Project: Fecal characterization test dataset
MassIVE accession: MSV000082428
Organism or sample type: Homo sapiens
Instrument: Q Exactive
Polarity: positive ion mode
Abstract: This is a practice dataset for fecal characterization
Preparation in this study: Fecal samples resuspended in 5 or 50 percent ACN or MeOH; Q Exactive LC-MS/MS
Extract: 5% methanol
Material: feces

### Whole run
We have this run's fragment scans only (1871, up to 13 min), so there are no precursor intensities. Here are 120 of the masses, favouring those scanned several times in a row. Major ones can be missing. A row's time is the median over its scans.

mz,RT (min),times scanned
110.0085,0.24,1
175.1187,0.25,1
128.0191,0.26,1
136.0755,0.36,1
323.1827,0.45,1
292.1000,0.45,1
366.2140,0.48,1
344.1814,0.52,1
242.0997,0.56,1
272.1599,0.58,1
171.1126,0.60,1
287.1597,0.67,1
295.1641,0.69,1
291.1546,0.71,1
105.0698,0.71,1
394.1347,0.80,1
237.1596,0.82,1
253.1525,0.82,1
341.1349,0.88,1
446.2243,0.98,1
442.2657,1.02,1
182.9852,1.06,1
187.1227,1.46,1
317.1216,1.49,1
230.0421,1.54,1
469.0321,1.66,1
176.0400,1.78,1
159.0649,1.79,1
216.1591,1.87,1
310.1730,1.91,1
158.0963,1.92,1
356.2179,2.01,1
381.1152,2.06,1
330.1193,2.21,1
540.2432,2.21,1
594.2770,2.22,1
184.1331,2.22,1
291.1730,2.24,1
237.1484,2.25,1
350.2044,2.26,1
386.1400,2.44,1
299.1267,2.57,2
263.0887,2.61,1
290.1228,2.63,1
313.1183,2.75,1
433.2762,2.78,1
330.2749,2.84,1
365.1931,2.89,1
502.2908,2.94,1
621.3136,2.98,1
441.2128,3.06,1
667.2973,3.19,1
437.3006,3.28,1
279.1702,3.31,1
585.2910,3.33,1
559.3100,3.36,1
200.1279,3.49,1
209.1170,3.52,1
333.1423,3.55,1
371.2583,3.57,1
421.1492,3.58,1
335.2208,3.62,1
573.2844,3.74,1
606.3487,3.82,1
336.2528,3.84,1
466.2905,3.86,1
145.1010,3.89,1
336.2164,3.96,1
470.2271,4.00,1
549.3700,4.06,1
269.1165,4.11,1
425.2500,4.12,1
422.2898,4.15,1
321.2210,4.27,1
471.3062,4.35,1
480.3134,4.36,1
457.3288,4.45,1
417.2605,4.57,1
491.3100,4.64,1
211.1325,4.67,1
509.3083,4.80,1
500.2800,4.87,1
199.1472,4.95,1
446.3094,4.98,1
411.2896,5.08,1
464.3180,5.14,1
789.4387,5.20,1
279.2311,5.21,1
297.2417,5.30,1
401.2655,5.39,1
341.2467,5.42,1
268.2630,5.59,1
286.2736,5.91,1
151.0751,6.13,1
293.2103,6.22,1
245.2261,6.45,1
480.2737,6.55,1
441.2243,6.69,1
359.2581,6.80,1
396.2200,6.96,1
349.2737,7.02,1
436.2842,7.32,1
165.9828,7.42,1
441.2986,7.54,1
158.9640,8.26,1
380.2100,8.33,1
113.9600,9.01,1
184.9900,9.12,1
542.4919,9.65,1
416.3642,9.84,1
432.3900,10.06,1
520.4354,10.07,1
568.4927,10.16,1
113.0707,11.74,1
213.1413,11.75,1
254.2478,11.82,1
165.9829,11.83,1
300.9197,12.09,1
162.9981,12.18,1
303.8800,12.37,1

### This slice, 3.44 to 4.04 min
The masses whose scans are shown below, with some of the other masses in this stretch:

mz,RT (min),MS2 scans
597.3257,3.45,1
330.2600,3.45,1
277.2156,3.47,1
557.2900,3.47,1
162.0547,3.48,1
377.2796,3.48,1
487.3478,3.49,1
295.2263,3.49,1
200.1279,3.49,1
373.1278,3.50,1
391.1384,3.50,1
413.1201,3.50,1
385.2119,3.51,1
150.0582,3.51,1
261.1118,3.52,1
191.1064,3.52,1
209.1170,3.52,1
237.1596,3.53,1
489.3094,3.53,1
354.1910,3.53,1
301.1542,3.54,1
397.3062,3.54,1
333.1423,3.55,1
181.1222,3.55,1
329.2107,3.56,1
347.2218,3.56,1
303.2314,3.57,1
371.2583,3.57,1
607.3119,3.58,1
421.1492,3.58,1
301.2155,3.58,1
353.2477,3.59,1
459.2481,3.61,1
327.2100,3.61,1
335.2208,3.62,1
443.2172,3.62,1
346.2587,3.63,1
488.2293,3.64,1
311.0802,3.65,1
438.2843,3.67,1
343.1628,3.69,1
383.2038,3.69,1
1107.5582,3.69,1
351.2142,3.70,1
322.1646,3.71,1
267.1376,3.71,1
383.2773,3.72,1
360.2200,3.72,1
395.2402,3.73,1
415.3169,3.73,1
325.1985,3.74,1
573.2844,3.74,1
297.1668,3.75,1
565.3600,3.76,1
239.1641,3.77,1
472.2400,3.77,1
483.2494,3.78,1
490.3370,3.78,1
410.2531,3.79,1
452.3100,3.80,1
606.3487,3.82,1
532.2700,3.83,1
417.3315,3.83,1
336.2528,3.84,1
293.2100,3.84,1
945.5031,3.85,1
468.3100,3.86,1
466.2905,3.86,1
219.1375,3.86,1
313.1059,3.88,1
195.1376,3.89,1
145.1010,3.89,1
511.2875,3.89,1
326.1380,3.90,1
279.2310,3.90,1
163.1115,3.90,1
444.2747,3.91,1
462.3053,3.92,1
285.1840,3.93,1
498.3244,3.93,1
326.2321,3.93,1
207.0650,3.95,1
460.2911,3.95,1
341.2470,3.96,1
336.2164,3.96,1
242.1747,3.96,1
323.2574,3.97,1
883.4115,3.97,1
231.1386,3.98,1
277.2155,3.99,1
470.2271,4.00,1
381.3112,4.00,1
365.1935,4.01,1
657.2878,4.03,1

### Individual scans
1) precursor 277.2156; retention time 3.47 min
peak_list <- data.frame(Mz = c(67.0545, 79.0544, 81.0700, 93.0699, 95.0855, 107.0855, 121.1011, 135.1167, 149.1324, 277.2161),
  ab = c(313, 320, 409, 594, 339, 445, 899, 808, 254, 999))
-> Ion formula C18H29O2+; adduct and structure open. Estimated probability 1.00.
Assigned peaks:
- 277.2161 = C18H29O2+ precursor
- 149.1324 = C11H17+ (loss of C7H12O2)
- 135.1167 = C10H15+ (loss of C8H14O2)
- 121.1011 = C9H13+ (loss of C9H16O2)
- 107.0855 = C8H11+ (loss of C10H18O2)
- 95.0855 = C7H11+ (loss of C11H18O2)
- 93.0699 = C7H9+ (loss of C11H20O2)
- 81.0700 = C6H9+ (loss of C12H20O2)
- 79.0544 = C6H7+ (loss of C12H22O2)
- 67.0545 = C5H7+

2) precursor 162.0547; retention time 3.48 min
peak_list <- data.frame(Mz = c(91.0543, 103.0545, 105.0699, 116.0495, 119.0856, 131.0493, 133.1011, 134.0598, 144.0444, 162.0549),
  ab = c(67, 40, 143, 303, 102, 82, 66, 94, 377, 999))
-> Ion formula C9H8NO2+; adduct and structure open. May be an in-source fragment. Estimated probability 1.00.
Assigned peaks:
- 162.0549 = C9H8NO2+ precursor
- 144.0444 = C9H6NO+ (loss of H2O)
- 134.0598 = C8H8NO+ (loss of CO)
- 116.0495 = C8H6N+ (loss of CH2O2)
- 103.0545 = C8H7+ (loss of CHNO2)
- 91.0543 = C7H7+ (loss of C2HNO2)

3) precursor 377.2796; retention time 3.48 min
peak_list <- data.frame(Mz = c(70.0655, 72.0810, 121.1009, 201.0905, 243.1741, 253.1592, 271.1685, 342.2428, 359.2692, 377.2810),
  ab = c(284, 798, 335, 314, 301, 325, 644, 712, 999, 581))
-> Ion formula C22H37N2O3+; adduct and structure open. Estimated probability 0.99.
Assigned peaks:
- 377.2810 = C22H37N2O3+ precursor
- 359.2692 = C22H35N2O2+ (loss of H2O)
- 342.2428 = C22H32NO2+ (loss of H2O + NH3)
- 243.1741 = C17H23O+ (loss of C5H14N2O2)
- 201.0905 = C13H13O2+
- 121.1009 = C9H13+
- 72.0810 = C4H10N+
- 70.0655 = C4H8N+

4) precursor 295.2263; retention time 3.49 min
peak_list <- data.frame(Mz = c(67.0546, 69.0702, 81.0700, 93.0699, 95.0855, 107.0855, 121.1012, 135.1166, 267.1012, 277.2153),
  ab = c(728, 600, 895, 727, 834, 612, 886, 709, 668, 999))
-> Ion formula C18H31O3+; adduct and structure open. Estimated probability 1.00.
Assigned peaks:
- 277.2153 = C18H29O2+ (loss of H2O)
- 135.1166 = C10H15+ (loss of C8H16O3)
- 121.1012 = C9H13+ (loss of C9H18O3)
- 107.0855 = C8H11+ (loss of C10H20O3)
- 95.0855 = C7H11+
- 93.0699 = C7H9+
- 81.0700 = C6H9+
- 69.0702 = C5H9+
- 67.0546 = C5H7+

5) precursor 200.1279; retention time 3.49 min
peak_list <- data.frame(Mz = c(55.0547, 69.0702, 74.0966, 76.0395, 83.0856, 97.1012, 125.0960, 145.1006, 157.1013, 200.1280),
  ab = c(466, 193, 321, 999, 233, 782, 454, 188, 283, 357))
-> Ion formula C10H18NO3+; adduct and structure open. Estimated probability 1.00. Likely class: Carboxylic acids and derivatives.
Assigned peaks:
- 200.1280 = C10H18NO3+ precursor
- 125.0960 = C8H13O+ (loss of C2H5NO2)
- 97.1012 = C7H13+ (loss of C3H5NO3)
- 83.0856 = C6H11+ (loss of C4H7NO3)
- 76.0395 = C2H6NO2+ (loss of C8H12O)
- 74.0966 = C4H12N+ (loss of C6H6O3)
- 69.0702 = C5H9+ (loss of C5H9NO3)
- 55.0547 = C4H7+ (loss of C6H11NO3)

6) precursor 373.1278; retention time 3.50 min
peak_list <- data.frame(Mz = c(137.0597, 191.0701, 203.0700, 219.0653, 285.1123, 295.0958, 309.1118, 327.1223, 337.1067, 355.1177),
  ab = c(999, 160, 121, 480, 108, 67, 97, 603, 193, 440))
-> Ion formula C20H21O7+; adduct and structure open. Estimated probability 1.00.
Assigned peaks:
- 355.1177 = C20H19O6+ (loss of H2O)
- 337.1067 = C20H17O5+ (loss of 2 H2O)
- 327.1223 = C19H19O5+ (loss of CH2O2)
- 309.1118 = C19H17O4+ (loss of CH2O2 + H2O)
- 295.0958 = C18H15O4+ (loss of C2H6O3)
- 285.1123 = C17H17O4+ (loss of C3H4O3)
- 219.0653 = C12H11O4+ (loss of C8H10O3)
- 203.0700 = C12H11O3+ (loss of C8H10O4)
- 191.0701 = C11H11O3+ (loss of C9H10O4)
- 137.0597 = C8H9O2+

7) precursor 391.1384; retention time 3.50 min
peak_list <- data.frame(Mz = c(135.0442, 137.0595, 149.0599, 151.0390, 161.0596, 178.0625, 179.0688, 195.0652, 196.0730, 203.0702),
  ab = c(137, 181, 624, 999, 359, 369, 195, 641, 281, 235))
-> Best formula C20H22O8 as [M+H]+; not identified further.
Assigned peaks:
- 203.0702 = C12H11O3+ (loss of C8H12O5)
- 196.0730 = C10H12O4+•
- 195.0652 = C10H11O4+ (loss of C10H12O4)
- 178.0625 = C10H10O3+•
- 161.0596 = C10H9O2+
- 151.0390 = C8H7O3+
- 149.0599 = C9H9O2+
- 137.0595 = C8H9O2+
- 135.0442 = C8H7O2+

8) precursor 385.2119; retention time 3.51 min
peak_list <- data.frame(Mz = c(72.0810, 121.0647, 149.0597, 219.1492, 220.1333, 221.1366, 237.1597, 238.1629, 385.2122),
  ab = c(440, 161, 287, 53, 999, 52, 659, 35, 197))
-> Ion formula C22H29N2O4+; adduct and structure open. Estimated probability 0.98.
Assigned peaks:
- 385.2122 = C22H29N2O4+ precursor
- 237.1597 = C13H21N2O2+ (loss of C9H8O2)
- 220.1333 = C13H18NO2+ (loss of C9H11NO2)
- 219.1492 = C13H19N2O+ (loss of C9H10O3)
- 149.0597 = C9H9O2+
- 121.0647 = C8H9O+
- 72.0810 = C4H10N+

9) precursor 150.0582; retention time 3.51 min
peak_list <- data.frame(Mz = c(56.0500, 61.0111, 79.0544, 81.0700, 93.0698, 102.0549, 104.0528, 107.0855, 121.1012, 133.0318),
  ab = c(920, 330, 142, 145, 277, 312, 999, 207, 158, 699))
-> [M+H]+ of C5H11NO2S. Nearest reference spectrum Methionine, CSCCC(N)C(=O)O; the fit is partial, so an isomer is as likely. Belongs to Organic acids and derivatives > Carboxylic acids and derivatives.
Assigned peaks:
- 133.0318 = C5H9O2S+ (loss of NH3)
- 104.0528 = C4H10NS+ (loss of CH2O2)
- 102.0549 = C4H8NO2+ (loss of CH4S)
- 61.0111 = C2H5S+ (loss of C3H7NO2)
- 56.0500 = C3H6N+ (loss of C2H6O2S)

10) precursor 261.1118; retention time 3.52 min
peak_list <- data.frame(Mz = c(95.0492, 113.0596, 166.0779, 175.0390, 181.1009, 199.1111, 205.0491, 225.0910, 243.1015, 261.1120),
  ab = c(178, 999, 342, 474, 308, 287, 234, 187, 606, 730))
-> The ion is best explained as C15H17O4+.
Assigned peaks:
- 261.1120 = C15H17O4+ precursor
- 243.1015 = C15H15O3+ (loss of H2O)
- 225.0910 = C15H13O2+ (loss of 2 H2O)
- 205.0491 = C11H9O4+ (loss of C4H8)
- 199.1111 = C14H15O+ (loss of CH2O3)
- 181.1009 = C14H13+ (loss of CH4O4)
- 175.0390 = C10H7O3+ (loss of C5H10O)
- 166.0779 = C13H10+•
- 113.0596 = C6H9O2+ (loss of C9H8O2)
- 95.0492 = C6H7O+ (loss of C9H10O3)

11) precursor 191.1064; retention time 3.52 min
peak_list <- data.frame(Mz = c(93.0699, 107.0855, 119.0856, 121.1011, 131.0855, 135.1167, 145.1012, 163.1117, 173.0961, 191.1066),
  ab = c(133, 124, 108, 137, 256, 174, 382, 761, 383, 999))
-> Ion formula C12H15O2+; adduct and structure open. Estimated probability 1.00.
Assigned peaks:
- 191.1066 = C12H15O2+ precursor
- 173.0961 = C12H13O+ (loss of H2O)
- 163.1117 = C11H15O+ (loss of CO)
- 145.1012 = C11H13+ (loss of CH2O2)
- 135.1167 = C10H15+ (loss of C2O2)
- 131.0855 = C10H11+ (loss of C2H4O2)
- 121.1011 = C9H13+ (loss of C3H2O2)
- 119.0856 = C9H11+ (loss of C3H4O2)
- 107.0855 = C8H11+ (loss of C4H4O2)
- 93.0699 = C7H9+ (loss of C5H6O2)

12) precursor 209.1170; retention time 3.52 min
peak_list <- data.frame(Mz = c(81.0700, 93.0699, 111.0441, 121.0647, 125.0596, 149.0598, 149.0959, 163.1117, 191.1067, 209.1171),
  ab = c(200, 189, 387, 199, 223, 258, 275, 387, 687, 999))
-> Ion formula C12H17O3+; adduct and structure open. Estimated probability 1.00.
Assigned peaks:
- 209.1171 = C12H17O3+ precursor
- 191.1067 = C12H15O2+ (loss of H2O)
- 163.1117 = C11H15O+ (loss of CH2O2)
- 149.0959 = C10H13O+ (loss of C2H4O2)
- 149.0598 = C9H9O2+ (loss of C3H8O)
- 125.0596 = C7H9O2+ (loss of C5H8O)
- 121.0647 = C8H9O+ (loss of C4H8O2)
- 111.0441 = C6H7O2+ (loss of C6H10O)
- 93.0699 = C7H9+ (loss of C5H8O3)
- 81.0700 = C6H9+ (loss of C6H8O3)

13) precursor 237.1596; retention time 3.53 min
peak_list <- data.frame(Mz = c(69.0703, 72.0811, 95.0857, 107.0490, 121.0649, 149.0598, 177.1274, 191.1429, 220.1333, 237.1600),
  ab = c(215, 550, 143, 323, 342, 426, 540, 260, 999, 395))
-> Best ion formula, uncertain: C13H21N2O2+. Estimated probability 0.82.
Assigned peaks:
- 237.1600 = C13H21N2O2+ precursor
- 220.1333 = C13H18NO2+ (loss of NH3)
- 177.1274 = C12H17O+ (loss of CH4N2O)
- 149.0598 = C9H9O2+ (loss of C4H12N2)
- 121.0649 = C8H9O+ (loss of C5H12N2O)
- 107.0490 = C7H7O+ (loss of C6H14N2O)
- 95.0857 = C7H11+ (loss of C6H10N2O2)
- 72.0811 = C4H10N+ (loss of C9H11NO2)
- 69.0703 = C5H9+ (loss of C8H12N2O2)

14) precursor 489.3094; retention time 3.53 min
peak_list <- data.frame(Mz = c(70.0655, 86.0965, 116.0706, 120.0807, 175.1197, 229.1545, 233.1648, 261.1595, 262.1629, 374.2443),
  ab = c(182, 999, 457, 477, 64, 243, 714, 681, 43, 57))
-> C26H41N4O5+; most likely C26H40N4O5 as [M+H]+. No structure assigned. Estimated probability 0.99.
Assigned peaks:
- 374.2443 = C21H32N3O3+ (loss of C5H9NO2)
- 261.1595 = C15H21N2O2+
- 233.1648 = C14H21N2O+
- 229.1545 = C11H21N2O3+
- 175.1197 = C6H15N4O2+
- 120.0807 = C8H10N+
- 116.0706 = C5H10NO2+
- 86.0965 = C5H12N+
- 70.0655 = C4H8N+
Structure candidates for C26H40N4O5 [M+H]+, most likely first:
- CCC(C)C(N)C(=O)NC(Cc1ccccc1)C(=O)NC(C(=O)N1CCCC1C(=O)O)C(C)CC (in silico) (9%)
- CCC(C)C(N)C(=O)NC(Cc1ccccc1)C(=O)NC(CC(C)C)C(=O)N1CCCC1C(=O)O (in silico) (3%)
- CCC(C)C(NC(=O)C(Cc1ccccc1)NC(=O)C(N)CC(C)C)C(=O)N1CCCC1C(=O)O (in silico) (3%)
- something else (85%)

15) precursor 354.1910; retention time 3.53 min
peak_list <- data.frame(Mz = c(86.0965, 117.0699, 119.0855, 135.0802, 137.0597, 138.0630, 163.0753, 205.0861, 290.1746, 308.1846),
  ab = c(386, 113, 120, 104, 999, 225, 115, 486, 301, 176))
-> Ion formula C18H28NO6+; adduct and structure open. Estimated probability 0.99. Likely class: Carboxylic acids and derivatives.
Assigned peaks:
- 308.1846 = C17H26NO4+ (loss of CH2O2)
- 290.1746 = C17H24NO3+ (loss of CH2O2 + H2O)
- 205.0861 = C12H13O3+ (loss of C6H15NO3)
- 163.0753 = C10H11O2+ (loss of C8H17NO4)
- 137.0597 = C8H9O2+
- 135.0802 = C9H11O+
- 119.0855 = C9H11+
- 117.0699 = C9H9+
- 86.0965 = C5H12N+

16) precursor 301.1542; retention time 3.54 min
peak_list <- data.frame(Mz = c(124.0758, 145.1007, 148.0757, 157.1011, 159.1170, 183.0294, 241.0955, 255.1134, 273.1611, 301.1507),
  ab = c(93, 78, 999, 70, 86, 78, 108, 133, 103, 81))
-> Best ion formula, uncertain: C17H21N2O3+. Estimated probability 0.59.
Assigned peaks:
- 255.1134 = C15H15N2O2+ (loss of C2H6O)
- 159.1170 = C12H15+ (loss of C5H6N2O3)
- 157.1011 = C12H13+ (loss of C5H8N2O3)
- 148.0757 = C9H10NO+ (loss of C8H11NO2)
- 145.1007 = C11H13+ (loss of C6H8N2O3)
- 124.0758 = C7H10NO+ (loss of C10H11NO2)

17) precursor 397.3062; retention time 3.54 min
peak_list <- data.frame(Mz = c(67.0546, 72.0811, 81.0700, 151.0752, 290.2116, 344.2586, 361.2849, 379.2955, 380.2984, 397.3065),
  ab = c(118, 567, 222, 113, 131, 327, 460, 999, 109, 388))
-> C22H41N2O4+; most likely C22H40N2O4 as [M+H]+. No structure assigned. Estimated probability 0.95.
Assigned peaks:
- 397.3065 = C22H41N2O4+ precursor
- 379.2955 = C22H39N2O3+ (loss of H2O)
- 361.2849 = C22H37N2O2+ (loss of 2 H2O)
- 344.2586 = C22H34NO2+ (loss of 2 H2O + NH3)
- 151.0752 = C9H11O2+
- 81.0700 = C6H9+
- 72.0811 = C4H10N+
- 67.0546 = C5H7+

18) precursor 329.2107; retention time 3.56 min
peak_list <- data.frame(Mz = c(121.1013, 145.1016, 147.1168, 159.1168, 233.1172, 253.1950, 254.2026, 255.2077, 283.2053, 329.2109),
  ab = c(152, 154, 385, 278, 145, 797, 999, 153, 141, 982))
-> Ion formula C21H29O3+; adduct and structure open. Estimated probability 1.00. Likely class: Steroids and steroid derivatives.
Assigned peaks:
- 329.2109 = C21H29O3+ precursor
- 283.2053 = C20H27O+ (loss of CH2O2)
- 254.2026 = C19H26+•
- 253.1950 = C19H25+ (loss of C2H4O3)
- 233.1172 = C14H17O3+ (loss of C7H12)
- 159.1168 = C12H15+ (loss of C9H14O3)
- 147.1168 = C11H15+ (loss of C10H14O3)
- 145.1016 = C11H13+ (loss of C10H16O3)
- 121.1013 = C9H13+

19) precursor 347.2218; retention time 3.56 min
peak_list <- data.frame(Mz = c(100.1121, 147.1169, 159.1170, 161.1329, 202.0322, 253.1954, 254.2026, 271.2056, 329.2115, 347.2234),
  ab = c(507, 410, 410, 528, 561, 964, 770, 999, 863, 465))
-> Ion formula C21H31O4+; adduct and structure open. Estimated probability 0.99. Likely class: Steroids and steroid derivatives.
Assigned peaks:
- 347.2234 = C21H31O4+ precursor
- 329.2115 = C21H29O3+ (loss of H2O)
- 271.2056 = C19H27O+ (loss of C2H4O3)
- 254.2026 = C19H26+•
- 253.1954 = C19H25+ (loss of C2H6O4)
- 161.1329 = C12H17+ (loss of C9H14O4)
- 159.1170 = C12H15+ (loss of C9H16O4)
- 147.1169 = C11H15+

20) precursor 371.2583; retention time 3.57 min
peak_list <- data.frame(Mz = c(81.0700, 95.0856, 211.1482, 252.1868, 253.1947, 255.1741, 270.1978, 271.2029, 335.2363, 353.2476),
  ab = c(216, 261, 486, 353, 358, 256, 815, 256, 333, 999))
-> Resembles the [M+H-2H2O]+ spectrum of 3a,4b,7a-trihydroxy-5b-cholanoic acid (CC(CCC(=O)O)C1CCC2C3C(O)CC4C(O)C(O)CCC4(C)C3CCC12C, m/z 373.2737); the precursor differs by -H2. Ion formula C24H35O3+. The formula is firmer than the structure.
Assigned peaks:
- 353.2476 = C24H33O2+ (loss of H2O)
- 335.2363 = C24H31O+ (loss of 2 H2O)
- 253.1947 = C19H25+ (loss of C5H10O3)
- 252.1868 = C19H24+•
- 211.1482 = C16H19+ (loss of C8H16O3)
- 95.0856 = C7H11+

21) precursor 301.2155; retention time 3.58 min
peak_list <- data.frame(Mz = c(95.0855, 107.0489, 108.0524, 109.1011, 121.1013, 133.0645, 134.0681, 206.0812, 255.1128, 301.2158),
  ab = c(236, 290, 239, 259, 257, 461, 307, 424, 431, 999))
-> Low-mass fragments fit 121.1013 C9H13+, 109.1011 C8H13+, 107.0489 C7H7O+, 95.0855 C7H11+.

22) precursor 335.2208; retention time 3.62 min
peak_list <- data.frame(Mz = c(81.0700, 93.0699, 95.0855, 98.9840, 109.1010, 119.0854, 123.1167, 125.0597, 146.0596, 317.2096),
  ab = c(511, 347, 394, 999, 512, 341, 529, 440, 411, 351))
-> Precursor loses H2O to 317.2096. Low-mass fragments fit 125.0597 C7H9O2+, 123.1167 C9H15+, 119.0854 C9H11+, 109.1010 C8H13+, 95.0855 C7H11+, 93.0699 C7H9+, 81.0700 C6H9+.

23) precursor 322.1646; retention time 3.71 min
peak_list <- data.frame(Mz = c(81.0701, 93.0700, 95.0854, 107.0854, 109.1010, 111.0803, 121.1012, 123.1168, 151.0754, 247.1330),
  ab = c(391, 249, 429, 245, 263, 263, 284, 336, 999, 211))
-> Best ion formula, uncertain: C17H24NO5+. Estimated probability 0.68.
Assigned peaks:
- 247.1330 = C15H19O3+ (loss of C2H5NO2)
- 151.0754 = C9H11O2+ (loss of C8H13NO3)
- 123.1168 = C9H15+ (loss of C8H9NO5)
- 121.1012 = C9H13+
- 111.0803 = C7H11O+
- 109.1010 = C8H13+
- 107.0854 = C8H11+
- 95.0854 = C7H11+
- 93.0700 = C7H9+
- 81.0701 = C6H9+

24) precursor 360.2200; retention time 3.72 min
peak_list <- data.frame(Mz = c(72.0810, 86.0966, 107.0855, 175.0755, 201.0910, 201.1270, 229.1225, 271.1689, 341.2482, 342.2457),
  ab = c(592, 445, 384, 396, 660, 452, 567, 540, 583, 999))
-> Low-mass fragments fit 107.0855 C8H11+, 86.0966 C5H12N+, 72.0810 C4H10N+.

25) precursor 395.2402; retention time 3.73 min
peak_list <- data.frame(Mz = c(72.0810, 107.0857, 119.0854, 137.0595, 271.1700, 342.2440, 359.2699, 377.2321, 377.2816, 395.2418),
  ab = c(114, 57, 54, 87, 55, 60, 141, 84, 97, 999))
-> Low-mass fragments fit 119.0854 C9H11+, 107.0857 C8H11+, 72.0810 C4H10N+.

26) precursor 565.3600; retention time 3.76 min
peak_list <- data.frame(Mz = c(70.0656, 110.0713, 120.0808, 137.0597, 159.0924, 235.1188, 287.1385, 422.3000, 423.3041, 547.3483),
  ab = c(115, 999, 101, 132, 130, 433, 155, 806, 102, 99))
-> Low-mass fragments fit 120.0808 C8H10N+, 110.0713 C5H8N3+, 70.0656 C4H8N+.

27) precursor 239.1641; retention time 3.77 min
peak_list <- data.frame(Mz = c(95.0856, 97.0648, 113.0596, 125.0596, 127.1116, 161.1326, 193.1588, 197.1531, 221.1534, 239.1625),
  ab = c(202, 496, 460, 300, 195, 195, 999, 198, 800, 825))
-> Precursor loses H2O to 221.1534, C2H2O to 197.1531, CH2O2 to 193.1588. Low-mass fragments fit 161.1326 C12H17+, 127.1116 C8H15O+, 125.0596 C7H9O2+, 113.0596 C6H9O2+, 97.0648 C6H9O+, 95.0856 C7H11+.

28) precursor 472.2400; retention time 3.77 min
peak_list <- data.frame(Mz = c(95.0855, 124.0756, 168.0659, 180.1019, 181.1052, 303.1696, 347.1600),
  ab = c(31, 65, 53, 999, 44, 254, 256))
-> Low-mass fragments fit 168.0659 C8H10NO3+, 124.0756 C7H10NO+.

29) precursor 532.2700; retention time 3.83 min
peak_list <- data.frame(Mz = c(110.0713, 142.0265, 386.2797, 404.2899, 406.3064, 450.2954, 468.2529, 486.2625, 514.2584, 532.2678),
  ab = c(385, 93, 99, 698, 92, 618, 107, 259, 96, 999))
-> Low-mass fragments fit 110.0713 C5H8N3+. Candidate ion formulas, none certain: C24H42N3O8S+ 0.16.

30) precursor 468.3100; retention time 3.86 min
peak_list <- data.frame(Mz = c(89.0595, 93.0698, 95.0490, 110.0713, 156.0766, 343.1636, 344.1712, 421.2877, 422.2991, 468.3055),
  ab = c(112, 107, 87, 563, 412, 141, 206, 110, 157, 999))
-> Low-mass fragments fit 156.0766 C6H10N3O2+, 110.0713 C5H8N3+, 95.0490 C6H7O+, 93.0698 C7H9+, 89.0595 C4H9O2+.

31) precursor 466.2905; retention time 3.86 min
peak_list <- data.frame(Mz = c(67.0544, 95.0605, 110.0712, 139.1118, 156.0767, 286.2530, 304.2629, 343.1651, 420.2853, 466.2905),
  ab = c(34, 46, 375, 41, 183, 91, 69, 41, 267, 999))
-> Best ion formula, uncertain: C24H40N3O6+. Estimated probability 0.64.
Assigned peaks:
- 466.2905 = C24H40N3O6+ precursor
- 420.2853 = C23H38N3O4+ (loss of CH2O2)
- 304.2629 = C20H34NO+ (loss of C4H6N2O5)
- 286.2530 = C20H32N+ (loss of C4H8N2O6)
- 156.0767 = C6H10N3O2+
- 139.1118 = C9H15O+
- 110.0712 = C5H8N3+
- 95.0605 = C5H7N2+
- 67.0544 = C5H7+

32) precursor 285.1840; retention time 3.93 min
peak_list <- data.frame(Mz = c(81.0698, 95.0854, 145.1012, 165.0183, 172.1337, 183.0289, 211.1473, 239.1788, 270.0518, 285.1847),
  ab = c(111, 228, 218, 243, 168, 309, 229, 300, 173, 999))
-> Precursor loses CH2O2 to 239.1788. Low-mass fragments fit 145.1012 C11H13+, 95.0854 C7H11+, 81.0698 C6H9+.

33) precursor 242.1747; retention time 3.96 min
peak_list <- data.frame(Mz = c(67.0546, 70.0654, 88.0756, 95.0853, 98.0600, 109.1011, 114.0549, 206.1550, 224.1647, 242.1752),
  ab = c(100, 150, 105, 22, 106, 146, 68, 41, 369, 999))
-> Ion formula C13H24NO3+; adduct and structure open. Estimated probability 1.00.
Assigned peaks:
- 242.1752 = C13H24NO3+ precursor
- 224.1647 = C13H22NO2+ (loss of H2O)
- 114.0549 = C5H8NO2+ (loss of C8H16O)
- 109.1011 = C8H13+ (loss of C5H11NO3)
- 98.0600 = C5H8NO+ (loss of C8H16O2)
- 95.0853 = C7H11+ (loss of C6H13NO3)
- 88.0756 = C4H10NO+ (loss of C9H14O2)
- 70.0654 = C4H8N+ (loss of C9H16O3)
- 67.0546 = C5H7+ (loss of C8H17NO3)

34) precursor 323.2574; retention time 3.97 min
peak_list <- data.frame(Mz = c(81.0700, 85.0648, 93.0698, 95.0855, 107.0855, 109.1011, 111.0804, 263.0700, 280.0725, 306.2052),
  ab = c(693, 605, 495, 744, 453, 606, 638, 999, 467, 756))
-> Ion formula C20H35O3+; adduct and structure open. Estimated probability 0.99.
Assigned peaks:
- 111.0804 = C7H11O+
- 109.1011 = C8H13+
- 107.0855 = C8H11+
- 95.0855 = C7H11+
- 93.0698 = C7H9+
- 85.0648 = C5H9O+
- 81.0700 = C6H9+

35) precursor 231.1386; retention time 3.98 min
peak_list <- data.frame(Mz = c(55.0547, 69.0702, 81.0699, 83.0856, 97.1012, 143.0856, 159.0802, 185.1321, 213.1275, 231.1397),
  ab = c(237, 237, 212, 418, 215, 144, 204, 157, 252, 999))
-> The ion is best explained as C12H20FO3+.
Assigned peaks:
- 231.1397 = C12H20FO3+ precursor
- 213.1275 = C12H18FO2+ (loss of H2O)
- 97.1012 = C7H13+ (loss of C5H7FO3)
- 83.0856 = C6H11+ (loss of C6H9FO3)
- 81.0699 = C6H9+ (loss of C6H11FO3)
- 69.0702 = C5H9+ (loss of C7H11FO3)
- 55.0547 = C4H7+ (loss of C8H13FO3)

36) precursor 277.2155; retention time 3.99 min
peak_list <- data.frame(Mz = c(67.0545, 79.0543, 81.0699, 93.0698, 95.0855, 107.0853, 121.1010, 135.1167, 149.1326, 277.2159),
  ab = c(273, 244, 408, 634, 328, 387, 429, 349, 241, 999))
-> Ion formula C18H29O2+; adduct and structure open. Estimated probability 1.00.
Assigned peaks:
- 277.2159 = C18H29O2+ precursor
- 149.1326 = C11H17+ (loss of C7H12O2)
- 135.1167 = C10H15+ (loss of C8H14O2)
- 121.1010 = C9H13+ (loss of C9H16O2)
- 107.0853 = C8H11+ (loss of C10H18O2)
- 95.0855 = C7H11+ (loss of C11H18O2)
- 93.0698 = C7H9+ (loss of C11H20O2)
- 81.0699 = C6H9+ (loss of C12H20O2)
- 79.0543 = C6H7+ (loss of C12H22O2)
- 67.0545 = C5H7+

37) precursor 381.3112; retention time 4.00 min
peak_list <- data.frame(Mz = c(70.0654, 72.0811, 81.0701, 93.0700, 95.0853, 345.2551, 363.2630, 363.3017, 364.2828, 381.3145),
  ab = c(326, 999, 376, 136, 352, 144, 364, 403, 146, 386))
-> Best ion formula, uncertain: C22H41N2O3+. Estimated probability 0.74.
Assigned peaks:
- 381.3145 = C22H41N2O3+ precursor
- 363.3017 = C22H39N2O2+ (loss of H2O)
- 95.0853 = C7H11+
- 93.0700 = C7H9+
- 81.0701 = C6H9+
- 72.0811 = C4H10N+
- 70.0654 = C4H8N+

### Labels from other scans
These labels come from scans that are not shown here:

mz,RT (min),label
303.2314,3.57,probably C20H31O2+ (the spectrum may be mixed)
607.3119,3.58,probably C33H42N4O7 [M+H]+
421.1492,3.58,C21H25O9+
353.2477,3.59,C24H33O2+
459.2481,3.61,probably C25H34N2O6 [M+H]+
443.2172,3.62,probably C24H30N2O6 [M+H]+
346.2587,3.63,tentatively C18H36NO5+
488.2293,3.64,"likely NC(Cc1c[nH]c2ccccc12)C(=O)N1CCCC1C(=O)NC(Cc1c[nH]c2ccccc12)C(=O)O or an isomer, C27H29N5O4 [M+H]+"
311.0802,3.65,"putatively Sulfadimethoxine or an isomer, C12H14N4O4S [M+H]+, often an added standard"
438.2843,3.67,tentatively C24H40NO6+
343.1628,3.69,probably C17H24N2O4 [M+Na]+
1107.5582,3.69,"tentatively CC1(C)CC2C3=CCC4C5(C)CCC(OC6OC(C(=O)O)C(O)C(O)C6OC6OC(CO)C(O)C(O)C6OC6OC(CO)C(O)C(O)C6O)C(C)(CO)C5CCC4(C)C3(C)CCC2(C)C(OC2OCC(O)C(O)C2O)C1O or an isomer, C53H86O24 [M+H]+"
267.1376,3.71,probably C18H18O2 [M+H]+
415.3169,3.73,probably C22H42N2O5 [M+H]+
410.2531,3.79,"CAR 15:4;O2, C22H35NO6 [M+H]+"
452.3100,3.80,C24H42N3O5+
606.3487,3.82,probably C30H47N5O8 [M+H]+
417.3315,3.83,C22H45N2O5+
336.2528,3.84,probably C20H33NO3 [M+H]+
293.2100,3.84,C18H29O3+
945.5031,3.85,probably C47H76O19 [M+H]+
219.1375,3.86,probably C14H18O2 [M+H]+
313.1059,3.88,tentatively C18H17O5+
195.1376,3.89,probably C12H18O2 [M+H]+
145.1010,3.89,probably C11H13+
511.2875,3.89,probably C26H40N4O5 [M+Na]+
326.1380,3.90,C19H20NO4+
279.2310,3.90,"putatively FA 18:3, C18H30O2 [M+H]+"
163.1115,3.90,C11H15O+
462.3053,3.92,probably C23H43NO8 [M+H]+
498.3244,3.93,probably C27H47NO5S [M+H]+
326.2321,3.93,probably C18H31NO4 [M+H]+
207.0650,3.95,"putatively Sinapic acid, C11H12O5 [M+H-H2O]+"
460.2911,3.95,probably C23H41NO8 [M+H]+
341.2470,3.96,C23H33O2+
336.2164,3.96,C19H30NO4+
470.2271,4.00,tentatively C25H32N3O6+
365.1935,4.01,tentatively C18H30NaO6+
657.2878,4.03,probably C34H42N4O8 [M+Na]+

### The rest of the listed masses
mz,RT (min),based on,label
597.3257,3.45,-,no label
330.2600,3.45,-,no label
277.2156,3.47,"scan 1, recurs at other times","C18H29O2+ (perhaps background, or a peak's tail)"
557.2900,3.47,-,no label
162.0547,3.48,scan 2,C9H8NO2+
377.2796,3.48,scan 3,C22H37N2O3+
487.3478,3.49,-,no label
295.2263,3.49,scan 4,C18H31O3+
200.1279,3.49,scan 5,C10H18NO3+
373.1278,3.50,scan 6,C20H21O7+
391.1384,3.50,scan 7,probably C20H22O8 [M+H]+
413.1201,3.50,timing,probably [M+Na]+ of the molecule that gives 391.1384 (C20H22O8)
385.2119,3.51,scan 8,C22H29N2O4+
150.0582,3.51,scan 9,"tentatively Methionine or an isomer, C5H11NO2S [M+H]+"
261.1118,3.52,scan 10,C15H17O4+
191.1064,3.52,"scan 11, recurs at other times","C12H15O2+ (perhaps background, or a peak's tail)"
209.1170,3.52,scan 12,C12H17O3+
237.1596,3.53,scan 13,tentatively C13H21N2O2+
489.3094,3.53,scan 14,probably C26H40N4O5 [M+H]+
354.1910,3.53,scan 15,C18H28NO6+
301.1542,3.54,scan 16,tentatively C17H21N2O3+
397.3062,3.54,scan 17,probably C22H40N2O4 [M+H]+
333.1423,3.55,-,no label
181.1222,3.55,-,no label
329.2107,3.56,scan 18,C21H29O3+
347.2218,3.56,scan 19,C21H31O4+
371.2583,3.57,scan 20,C24H35O3+
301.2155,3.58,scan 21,no label
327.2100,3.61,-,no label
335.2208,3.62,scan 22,no label
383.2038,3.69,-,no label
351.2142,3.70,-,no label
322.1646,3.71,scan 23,tentatively C17H24NO5+
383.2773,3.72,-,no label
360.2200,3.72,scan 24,no label
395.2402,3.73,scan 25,no label
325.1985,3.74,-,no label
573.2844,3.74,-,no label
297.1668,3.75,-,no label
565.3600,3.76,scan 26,no label
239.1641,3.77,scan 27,no label
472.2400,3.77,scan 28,no label
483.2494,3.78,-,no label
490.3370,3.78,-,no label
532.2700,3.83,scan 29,no label
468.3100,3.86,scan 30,no label
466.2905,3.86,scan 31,tentatively C24H40N3O6+
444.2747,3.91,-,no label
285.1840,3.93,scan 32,no label
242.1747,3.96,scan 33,C13H24NO3+
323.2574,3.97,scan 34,C20H35O3+
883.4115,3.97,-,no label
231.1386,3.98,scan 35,C12H20FO3+
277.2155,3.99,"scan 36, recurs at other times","C18H29O2+ (perhaps background, or a peak's tail)"
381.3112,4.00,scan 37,tentatively C22H41N2O3+

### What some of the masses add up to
- At 3.50 min, 2 masses probably come from one molecule, C20H22O8: 391.1384 [M+H]+ and 413.1201 [M+Na]+.